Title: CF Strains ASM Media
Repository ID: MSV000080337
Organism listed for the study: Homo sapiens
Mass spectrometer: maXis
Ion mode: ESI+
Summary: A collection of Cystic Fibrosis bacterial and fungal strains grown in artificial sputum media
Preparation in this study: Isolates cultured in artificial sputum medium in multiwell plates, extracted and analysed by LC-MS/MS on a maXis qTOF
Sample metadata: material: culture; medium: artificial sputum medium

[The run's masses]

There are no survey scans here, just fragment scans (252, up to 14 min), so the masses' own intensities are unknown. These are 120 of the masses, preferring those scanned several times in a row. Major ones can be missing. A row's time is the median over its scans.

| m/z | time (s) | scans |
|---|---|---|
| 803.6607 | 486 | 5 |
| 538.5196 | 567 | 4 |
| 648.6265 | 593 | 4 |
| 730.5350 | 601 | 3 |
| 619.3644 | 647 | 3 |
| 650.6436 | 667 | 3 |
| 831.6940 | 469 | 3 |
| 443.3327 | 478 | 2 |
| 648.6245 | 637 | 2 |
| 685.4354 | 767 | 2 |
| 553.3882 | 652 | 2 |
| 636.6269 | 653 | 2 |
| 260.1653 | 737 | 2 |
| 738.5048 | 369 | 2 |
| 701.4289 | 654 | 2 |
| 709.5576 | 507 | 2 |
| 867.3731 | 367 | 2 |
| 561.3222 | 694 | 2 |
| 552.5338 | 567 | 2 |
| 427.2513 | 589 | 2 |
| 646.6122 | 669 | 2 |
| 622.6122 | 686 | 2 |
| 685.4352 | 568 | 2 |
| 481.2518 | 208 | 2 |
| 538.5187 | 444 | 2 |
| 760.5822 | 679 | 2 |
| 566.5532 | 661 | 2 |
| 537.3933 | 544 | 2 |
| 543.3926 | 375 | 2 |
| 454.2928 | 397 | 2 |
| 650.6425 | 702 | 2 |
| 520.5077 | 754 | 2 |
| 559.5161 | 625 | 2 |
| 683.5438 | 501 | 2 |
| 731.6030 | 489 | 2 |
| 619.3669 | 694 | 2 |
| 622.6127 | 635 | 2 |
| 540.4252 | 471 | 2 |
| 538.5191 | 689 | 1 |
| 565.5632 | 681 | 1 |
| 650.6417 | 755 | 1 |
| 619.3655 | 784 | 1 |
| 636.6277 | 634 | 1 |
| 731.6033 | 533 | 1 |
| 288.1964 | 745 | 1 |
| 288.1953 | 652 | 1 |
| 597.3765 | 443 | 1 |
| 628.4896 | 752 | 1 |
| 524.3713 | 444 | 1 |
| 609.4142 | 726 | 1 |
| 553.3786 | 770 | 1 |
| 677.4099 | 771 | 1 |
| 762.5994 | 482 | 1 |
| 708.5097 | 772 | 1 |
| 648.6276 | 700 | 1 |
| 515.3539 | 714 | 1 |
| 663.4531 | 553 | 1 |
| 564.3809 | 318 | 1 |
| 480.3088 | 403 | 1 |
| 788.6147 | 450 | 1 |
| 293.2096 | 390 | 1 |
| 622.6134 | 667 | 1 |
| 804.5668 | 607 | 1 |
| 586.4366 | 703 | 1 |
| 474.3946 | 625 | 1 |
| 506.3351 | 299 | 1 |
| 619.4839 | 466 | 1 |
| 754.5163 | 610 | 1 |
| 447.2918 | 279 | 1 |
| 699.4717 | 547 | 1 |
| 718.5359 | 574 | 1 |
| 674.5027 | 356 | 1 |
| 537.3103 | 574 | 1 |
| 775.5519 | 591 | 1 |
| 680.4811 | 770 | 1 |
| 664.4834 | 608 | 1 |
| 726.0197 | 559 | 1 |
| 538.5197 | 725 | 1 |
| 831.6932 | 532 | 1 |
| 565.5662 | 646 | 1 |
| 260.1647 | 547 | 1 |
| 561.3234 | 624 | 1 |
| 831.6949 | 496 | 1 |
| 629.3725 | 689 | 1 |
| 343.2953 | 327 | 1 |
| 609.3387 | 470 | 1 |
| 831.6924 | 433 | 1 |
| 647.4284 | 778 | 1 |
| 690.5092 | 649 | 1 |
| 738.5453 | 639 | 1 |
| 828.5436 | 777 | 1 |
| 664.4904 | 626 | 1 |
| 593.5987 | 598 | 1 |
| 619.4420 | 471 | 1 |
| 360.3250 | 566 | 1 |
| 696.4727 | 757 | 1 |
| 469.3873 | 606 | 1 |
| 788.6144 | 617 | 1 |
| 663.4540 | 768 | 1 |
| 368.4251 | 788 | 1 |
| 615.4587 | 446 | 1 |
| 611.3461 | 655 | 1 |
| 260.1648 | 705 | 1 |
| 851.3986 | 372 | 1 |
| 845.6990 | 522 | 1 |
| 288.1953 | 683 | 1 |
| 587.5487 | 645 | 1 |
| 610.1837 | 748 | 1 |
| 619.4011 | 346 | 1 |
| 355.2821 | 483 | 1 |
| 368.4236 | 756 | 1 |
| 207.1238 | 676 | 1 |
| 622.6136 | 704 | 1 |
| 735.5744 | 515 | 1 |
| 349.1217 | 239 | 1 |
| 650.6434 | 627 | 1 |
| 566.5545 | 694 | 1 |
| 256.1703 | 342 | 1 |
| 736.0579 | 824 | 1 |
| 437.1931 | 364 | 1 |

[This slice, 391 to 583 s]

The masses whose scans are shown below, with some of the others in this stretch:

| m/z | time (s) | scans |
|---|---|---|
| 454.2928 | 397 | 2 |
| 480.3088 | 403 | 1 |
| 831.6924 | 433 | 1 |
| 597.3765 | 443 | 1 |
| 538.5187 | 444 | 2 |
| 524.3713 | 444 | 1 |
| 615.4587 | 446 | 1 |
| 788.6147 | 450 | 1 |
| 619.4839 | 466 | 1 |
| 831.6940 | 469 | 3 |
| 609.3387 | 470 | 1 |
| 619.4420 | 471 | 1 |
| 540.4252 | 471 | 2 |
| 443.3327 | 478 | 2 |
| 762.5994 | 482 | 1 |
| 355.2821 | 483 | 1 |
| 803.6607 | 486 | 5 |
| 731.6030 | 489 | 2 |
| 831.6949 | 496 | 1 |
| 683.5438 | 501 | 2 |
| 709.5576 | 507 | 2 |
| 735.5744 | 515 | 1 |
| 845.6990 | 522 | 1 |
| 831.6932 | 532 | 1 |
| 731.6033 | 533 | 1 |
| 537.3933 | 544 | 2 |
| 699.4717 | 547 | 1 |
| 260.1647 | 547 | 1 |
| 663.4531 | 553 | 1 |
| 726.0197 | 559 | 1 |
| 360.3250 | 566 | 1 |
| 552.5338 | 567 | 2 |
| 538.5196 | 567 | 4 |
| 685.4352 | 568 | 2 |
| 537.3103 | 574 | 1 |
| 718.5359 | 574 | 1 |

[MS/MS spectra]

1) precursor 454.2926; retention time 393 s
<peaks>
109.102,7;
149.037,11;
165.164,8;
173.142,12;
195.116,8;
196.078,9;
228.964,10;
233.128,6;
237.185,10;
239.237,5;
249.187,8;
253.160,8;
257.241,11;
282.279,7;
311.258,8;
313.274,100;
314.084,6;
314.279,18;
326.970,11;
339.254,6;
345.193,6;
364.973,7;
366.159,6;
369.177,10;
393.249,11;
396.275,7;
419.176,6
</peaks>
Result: Fragments are those of a lysophosphatidylethanolamine. Mass fits LPE 16:0, C21H44NO7P, as [M+H]+.
Peak formulas, by exact mass:
m/z 109.102 C8H13+
m/z 149.037 C5H10O3P+
m/z 165.164 C12H21+
m/z 237.185 C15H25O2+
m/z 239.237 C16H31O+
m/z 282.279 C18H36NO+
m/z 311.258 C19H35O3+
m/z 313.274 C19H37O3+
m/z 339.254 C20H35O4+

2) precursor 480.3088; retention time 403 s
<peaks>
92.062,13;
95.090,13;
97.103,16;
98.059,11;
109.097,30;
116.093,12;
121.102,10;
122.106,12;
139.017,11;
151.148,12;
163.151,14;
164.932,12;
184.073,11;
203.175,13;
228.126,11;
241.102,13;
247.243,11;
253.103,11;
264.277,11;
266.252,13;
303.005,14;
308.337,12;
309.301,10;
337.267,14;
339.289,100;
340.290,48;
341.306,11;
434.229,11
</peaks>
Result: Composition C23H47NO7P+; not identified further. Likely class: Glycerophospholipids.
Peak formulas, by exact mass:
m/z 98.059 C5H8NO+
m/z 121.102 C9H13+
m/z 151.148 C11H19+
m/z 184.073 C5H15NO4P+
m/z 247.243 C18H31+
m/z 339.289 C21H39O3+
m/z 341.306 C21H41O3+

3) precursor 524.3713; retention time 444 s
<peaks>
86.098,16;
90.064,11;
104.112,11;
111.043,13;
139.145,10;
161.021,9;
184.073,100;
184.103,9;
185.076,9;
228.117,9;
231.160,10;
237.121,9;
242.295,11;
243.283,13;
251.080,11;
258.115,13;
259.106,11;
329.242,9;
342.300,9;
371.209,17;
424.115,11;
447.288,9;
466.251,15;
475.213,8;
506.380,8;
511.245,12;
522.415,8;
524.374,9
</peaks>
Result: Composition C26H55NO7P+; not identified further. Likely class: Glycerophospholipids.
Peak formulas, by exact mass:
m/z 111.043 C6H7O2+
m/z 161.021 C2H10O6P+
m/z 184.073 C5H15NO4P+
m/z 231.160 C12H23O4+
m/z 342.300 C20H40NO3+
m/z 447.288 C23H44O6P+
m/z 524.374 C26H55NO7P+ (precursor)

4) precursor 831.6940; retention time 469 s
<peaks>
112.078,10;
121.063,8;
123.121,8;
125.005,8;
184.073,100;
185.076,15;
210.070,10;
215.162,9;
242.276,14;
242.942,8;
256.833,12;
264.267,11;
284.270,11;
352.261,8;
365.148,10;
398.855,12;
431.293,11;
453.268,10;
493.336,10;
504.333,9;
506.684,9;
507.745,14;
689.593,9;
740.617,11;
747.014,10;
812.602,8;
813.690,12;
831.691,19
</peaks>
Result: A weak lead: SM 42:1;O3, C47H95N2O7P, [M+H]+.
Peak formulas, by exact mass:
m/z 184.073 C5H15NO4P+
m/z 264.267 C18H34N+
m/z 689.593 C39H82N2O5P+
m/z 813.690 C47H94N2O6P+
m/z 831.691 C47H96N2O7P+ (precursor)

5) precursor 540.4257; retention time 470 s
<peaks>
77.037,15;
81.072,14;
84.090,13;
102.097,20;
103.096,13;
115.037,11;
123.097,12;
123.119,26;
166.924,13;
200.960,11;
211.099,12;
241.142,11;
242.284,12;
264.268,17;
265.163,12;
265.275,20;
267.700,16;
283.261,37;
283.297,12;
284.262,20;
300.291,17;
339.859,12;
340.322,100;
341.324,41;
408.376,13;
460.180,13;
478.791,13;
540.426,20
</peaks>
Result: Best ion formula, uncertain: C31H58NO6+.

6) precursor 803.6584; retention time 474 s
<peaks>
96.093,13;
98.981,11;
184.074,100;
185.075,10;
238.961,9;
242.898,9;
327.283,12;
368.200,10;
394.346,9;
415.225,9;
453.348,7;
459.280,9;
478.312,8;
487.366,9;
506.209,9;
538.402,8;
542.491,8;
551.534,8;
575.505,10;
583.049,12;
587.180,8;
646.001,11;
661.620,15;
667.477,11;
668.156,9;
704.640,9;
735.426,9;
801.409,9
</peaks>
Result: A weak lead: SM 40:1;O3, C45H91N2O7P, [M+H]+. A better scan would help confirm this.
Peak formulas, by exact mass:
m/z 184.074 C5H15NO4P+
m/z 453.348 C22H50N2O5P+

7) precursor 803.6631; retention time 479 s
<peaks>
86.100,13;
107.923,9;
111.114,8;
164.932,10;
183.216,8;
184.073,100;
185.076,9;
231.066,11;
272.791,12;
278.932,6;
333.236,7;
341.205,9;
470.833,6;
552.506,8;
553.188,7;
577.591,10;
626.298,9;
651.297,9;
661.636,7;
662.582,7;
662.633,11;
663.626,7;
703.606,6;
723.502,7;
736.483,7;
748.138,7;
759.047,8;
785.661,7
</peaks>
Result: Best ion formula, uncertain: C45H92N2O7P+.
Peak formulas, by exact mass:
m/z 184.073 C5H15NO4P+
m/z 231.066 C13H11O4+
m/z 577.591 C39H77O2+
m/z 662.582 C38H81NO5P+

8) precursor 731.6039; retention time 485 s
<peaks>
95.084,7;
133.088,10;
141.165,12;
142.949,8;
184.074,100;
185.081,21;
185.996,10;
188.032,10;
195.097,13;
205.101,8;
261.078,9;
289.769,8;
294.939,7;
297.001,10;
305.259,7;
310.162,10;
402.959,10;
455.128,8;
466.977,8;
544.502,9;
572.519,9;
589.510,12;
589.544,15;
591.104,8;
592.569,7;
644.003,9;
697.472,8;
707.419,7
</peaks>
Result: [M+H]+ of SM 36:1;O2, C41H83N2O6P (rule-based lipid annotation).
Peak formulas, by exact mass:
m/z 95.084 C7H11+
m/z 141.165 C10H21+
m/z 185.996 C6H5NO4P+
m/z 188.032 C3H11NO6P+
m/z 205.101 C16H13+
m/z 572.519 C34H71NO3P+
m/z 592.569 C38H74NO3+

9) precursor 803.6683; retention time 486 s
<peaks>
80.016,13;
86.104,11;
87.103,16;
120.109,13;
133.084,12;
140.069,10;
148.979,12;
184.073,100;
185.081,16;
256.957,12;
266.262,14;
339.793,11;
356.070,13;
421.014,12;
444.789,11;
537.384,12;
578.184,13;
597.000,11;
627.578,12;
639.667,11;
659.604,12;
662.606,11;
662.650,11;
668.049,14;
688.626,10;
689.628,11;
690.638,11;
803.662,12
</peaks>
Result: Best ion formula, uncertain: C45H92N2O7P+. A better scan would help confirm this.
Peak formulas, by exact mass:
m/z 184.073 C5H15NO4P+
m/z 185.081 C9H13O4+
m/z 662.606 C42H80NO4+
m/z 688.626 C44H82NO4+
m/z 690.638 C44H84NO4+
m/z 803.662 C45H92N2O7P+ (precursor)

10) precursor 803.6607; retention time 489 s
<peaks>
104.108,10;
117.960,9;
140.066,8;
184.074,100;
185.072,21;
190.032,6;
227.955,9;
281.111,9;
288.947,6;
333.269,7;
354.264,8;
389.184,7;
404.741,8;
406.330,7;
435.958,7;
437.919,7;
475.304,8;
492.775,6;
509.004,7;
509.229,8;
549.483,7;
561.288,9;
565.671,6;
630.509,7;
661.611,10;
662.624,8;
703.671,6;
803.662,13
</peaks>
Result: A weak lead: SM 40:0;O4, C45H93N2O8P, [M+H-H2O]+.
Peak formulas, by exact mass:
m/z 104.108 C5H14NO+
m/z 354.264 C20H36NO4+
m/z 406.330 C25H44NO3+
m/z 662.624 C39H85NO4P+
m/z 803.662 C45H92N2O7P+ (precursor)

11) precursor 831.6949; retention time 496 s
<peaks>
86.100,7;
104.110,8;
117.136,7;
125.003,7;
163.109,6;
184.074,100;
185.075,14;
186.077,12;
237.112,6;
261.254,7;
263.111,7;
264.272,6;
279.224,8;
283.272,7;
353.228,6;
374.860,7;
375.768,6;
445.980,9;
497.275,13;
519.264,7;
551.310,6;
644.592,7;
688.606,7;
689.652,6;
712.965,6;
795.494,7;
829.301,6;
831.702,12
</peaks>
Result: Best ion formula, uncertain: C47H96N2O7P+.
Peak formulas, by exact mass:
m/z 163.109 C6H15N2O3+
m/z 237.112 C13H17O4+
m/z 261.254 C14H33N2O2+
m/z 831.702 C47H96N2O7P+ (precursor)

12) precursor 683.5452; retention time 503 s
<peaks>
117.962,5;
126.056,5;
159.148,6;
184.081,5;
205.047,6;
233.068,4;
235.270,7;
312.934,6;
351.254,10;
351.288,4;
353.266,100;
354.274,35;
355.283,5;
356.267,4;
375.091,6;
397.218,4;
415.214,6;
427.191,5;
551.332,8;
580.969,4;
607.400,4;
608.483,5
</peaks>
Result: Composition C38H76NaO8+; not identified further. A better scan would help confirm this.
Peak formulas, by exact mass:
m/z 351.254 C21H35O4+

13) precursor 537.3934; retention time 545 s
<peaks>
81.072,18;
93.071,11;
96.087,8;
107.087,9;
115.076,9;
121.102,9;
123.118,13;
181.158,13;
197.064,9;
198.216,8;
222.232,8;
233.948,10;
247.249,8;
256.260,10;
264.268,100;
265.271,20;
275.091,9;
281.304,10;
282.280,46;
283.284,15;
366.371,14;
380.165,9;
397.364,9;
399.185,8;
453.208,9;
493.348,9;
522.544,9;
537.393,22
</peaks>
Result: Low-mass fragments fit 123.118 C9H15+, 121.102 C9H13+, 93.071 C7H9+.

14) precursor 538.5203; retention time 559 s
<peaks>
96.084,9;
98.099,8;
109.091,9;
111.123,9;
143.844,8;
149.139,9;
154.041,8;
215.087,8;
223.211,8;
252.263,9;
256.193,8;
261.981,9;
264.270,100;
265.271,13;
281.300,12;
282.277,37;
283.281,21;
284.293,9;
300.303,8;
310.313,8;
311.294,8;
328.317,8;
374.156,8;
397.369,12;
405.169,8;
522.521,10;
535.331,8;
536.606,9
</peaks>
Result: Level 3: Cer 18:1;O2/16:0 | C34H67NO3 | [M+H]+.
Peak formulas, by exact mass:
m/z 264.270 C18H34N+
m/z 282.277 C18H36NO+
m/z 284.293 C18H38NO+
m/z 310.313 C20H40NO+
m/z 311.294 C20H39O2+
m/z 397.369 C25H49O3+

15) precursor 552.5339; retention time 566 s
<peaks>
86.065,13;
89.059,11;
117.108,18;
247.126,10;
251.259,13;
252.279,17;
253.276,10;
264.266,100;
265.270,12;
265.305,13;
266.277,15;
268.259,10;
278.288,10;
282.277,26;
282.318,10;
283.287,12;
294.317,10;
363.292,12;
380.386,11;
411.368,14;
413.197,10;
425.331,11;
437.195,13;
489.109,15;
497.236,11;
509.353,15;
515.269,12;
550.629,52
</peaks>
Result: The fragments point to ceramide: Cer 18:1;O2/17:0, C35H69NO3, [M+H]+. Double-bond positions are not determined.
Peak formulas, by exact mass:
m/z 282.277 C18H36NO+
m/z 294.317 C20H40N+
m/z 380.386 C25H50NO+

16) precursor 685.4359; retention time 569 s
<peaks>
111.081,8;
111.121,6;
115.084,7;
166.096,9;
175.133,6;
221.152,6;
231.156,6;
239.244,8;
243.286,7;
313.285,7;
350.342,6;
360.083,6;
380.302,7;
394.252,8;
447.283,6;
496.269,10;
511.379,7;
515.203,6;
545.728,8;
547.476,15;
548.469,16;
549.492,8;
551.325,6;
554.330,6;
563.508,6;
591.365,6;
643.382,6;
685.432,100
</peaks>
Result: Best ion formula, uncertain: C42H63NaO4P+. This ion alone may not settle the call.

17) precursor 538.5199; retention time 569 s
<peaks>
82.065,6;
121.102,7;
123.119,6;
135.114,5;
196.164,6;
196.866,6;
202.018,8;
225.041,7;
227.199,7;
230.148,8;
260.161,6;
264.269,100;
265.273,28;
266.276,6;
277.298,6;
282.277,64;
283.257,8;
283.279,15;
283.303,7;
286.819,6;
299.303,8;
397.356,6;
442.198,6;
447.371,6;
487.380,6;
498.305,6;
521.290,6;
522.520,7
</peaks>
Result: Lipid: Cer 18:1;O2/16:0 (C34H67NO3, [M+H]+).
Peak formulas, by exact mass:
m/z 82.065 C5H8N+
m/z 121.102 C9H13+
m/z 227.199 C14H27O2+
m/z 264.269 C18H34N+
m/z 282.277 C18H36NO+

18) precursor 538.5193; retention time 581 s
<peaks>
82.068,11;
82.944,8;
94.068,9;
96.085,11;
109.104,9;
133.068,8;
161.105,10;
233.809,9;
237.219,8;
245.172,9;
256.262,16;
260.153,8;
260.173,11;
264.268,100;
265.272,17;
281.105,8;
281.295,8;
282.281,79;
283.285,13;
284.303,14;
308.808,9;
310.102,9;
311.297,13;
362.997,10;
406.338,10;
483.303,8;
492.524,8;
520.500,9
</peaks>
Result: Cer 18:1;O2/16:0, C34H67NO3, [M+H]+; ceramide by its class-specific fragments.
Peak formulas, by exact mass:
m/z 256.262 C16H34NO+
m/z 264.268 C18H34N+
m/z 282.281 C18H36NO+
m/z 311.297 C20H39O2+

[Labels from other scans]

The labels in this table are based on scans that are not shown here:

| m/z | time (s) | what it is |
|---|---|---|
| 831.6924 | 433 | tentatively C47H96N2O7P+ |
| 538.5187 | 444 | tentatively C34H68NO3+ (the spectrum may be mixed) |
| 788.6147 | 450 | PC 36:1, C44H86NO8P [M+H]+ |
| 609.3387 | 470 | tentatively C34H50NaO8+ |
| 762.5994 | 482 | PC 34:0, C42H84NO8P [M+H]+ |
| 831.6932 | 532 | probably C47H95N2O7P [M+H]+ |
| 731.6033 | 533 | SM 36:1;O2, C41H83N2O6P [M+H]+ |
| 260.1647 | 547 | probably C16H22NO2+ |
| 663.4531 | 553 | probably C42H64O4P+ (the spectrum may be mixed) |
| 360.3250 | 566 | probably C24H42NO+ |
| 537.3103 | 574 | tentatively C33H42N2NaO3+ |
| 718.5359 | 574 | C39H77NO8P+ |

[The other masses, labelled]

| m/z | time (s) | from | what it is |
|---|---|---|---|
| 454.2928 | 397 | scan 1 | LPE 16:0, C21H44NO7P [M+H]+ |
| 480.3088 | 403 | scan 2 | C23H47NO7P+ |
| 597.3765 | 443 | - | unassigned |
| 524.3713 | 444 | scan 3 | C26H55NO7P+ |
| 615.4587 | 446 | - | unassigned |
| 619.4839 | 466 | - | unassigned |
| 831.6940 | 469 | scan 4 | tentatively SM 42:1;O3, C47H95N2O7P [M+H]+ |
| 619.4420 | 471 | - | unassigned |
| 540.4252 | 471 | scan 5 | tentatively C31H58NO6+ |
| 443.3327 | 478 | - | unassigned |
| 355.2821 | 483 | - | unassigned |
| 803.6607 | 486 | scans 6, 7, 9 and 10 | tentatively SM 40:1;O3, C45H91N2O7P [M+H]+ |
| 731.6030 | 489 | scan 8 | SM 36:1;O2, C41H83N2O6P [M+H]+ |
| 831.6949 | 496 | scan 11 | tentatively C47H96N2O7P+ |
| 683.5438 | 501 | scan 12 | probably C38H76NaO8+ |
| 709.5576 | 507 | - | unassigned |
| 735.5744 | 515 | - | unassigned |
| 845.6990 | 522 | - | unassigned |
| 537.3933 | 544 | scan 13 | unassigned |
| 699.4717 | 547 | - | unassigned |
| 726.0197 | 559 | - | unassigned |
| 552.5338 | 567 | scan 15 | Cer 18:1;O2/17:0, C35H69NO3 [M+H]+ |
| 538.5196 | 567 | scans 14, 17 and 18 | Cer 18:1;O2/16:0, C34H67NO3 [M+H]+ |
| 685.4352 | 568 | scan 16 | tentatively C42H63NaO4P+ |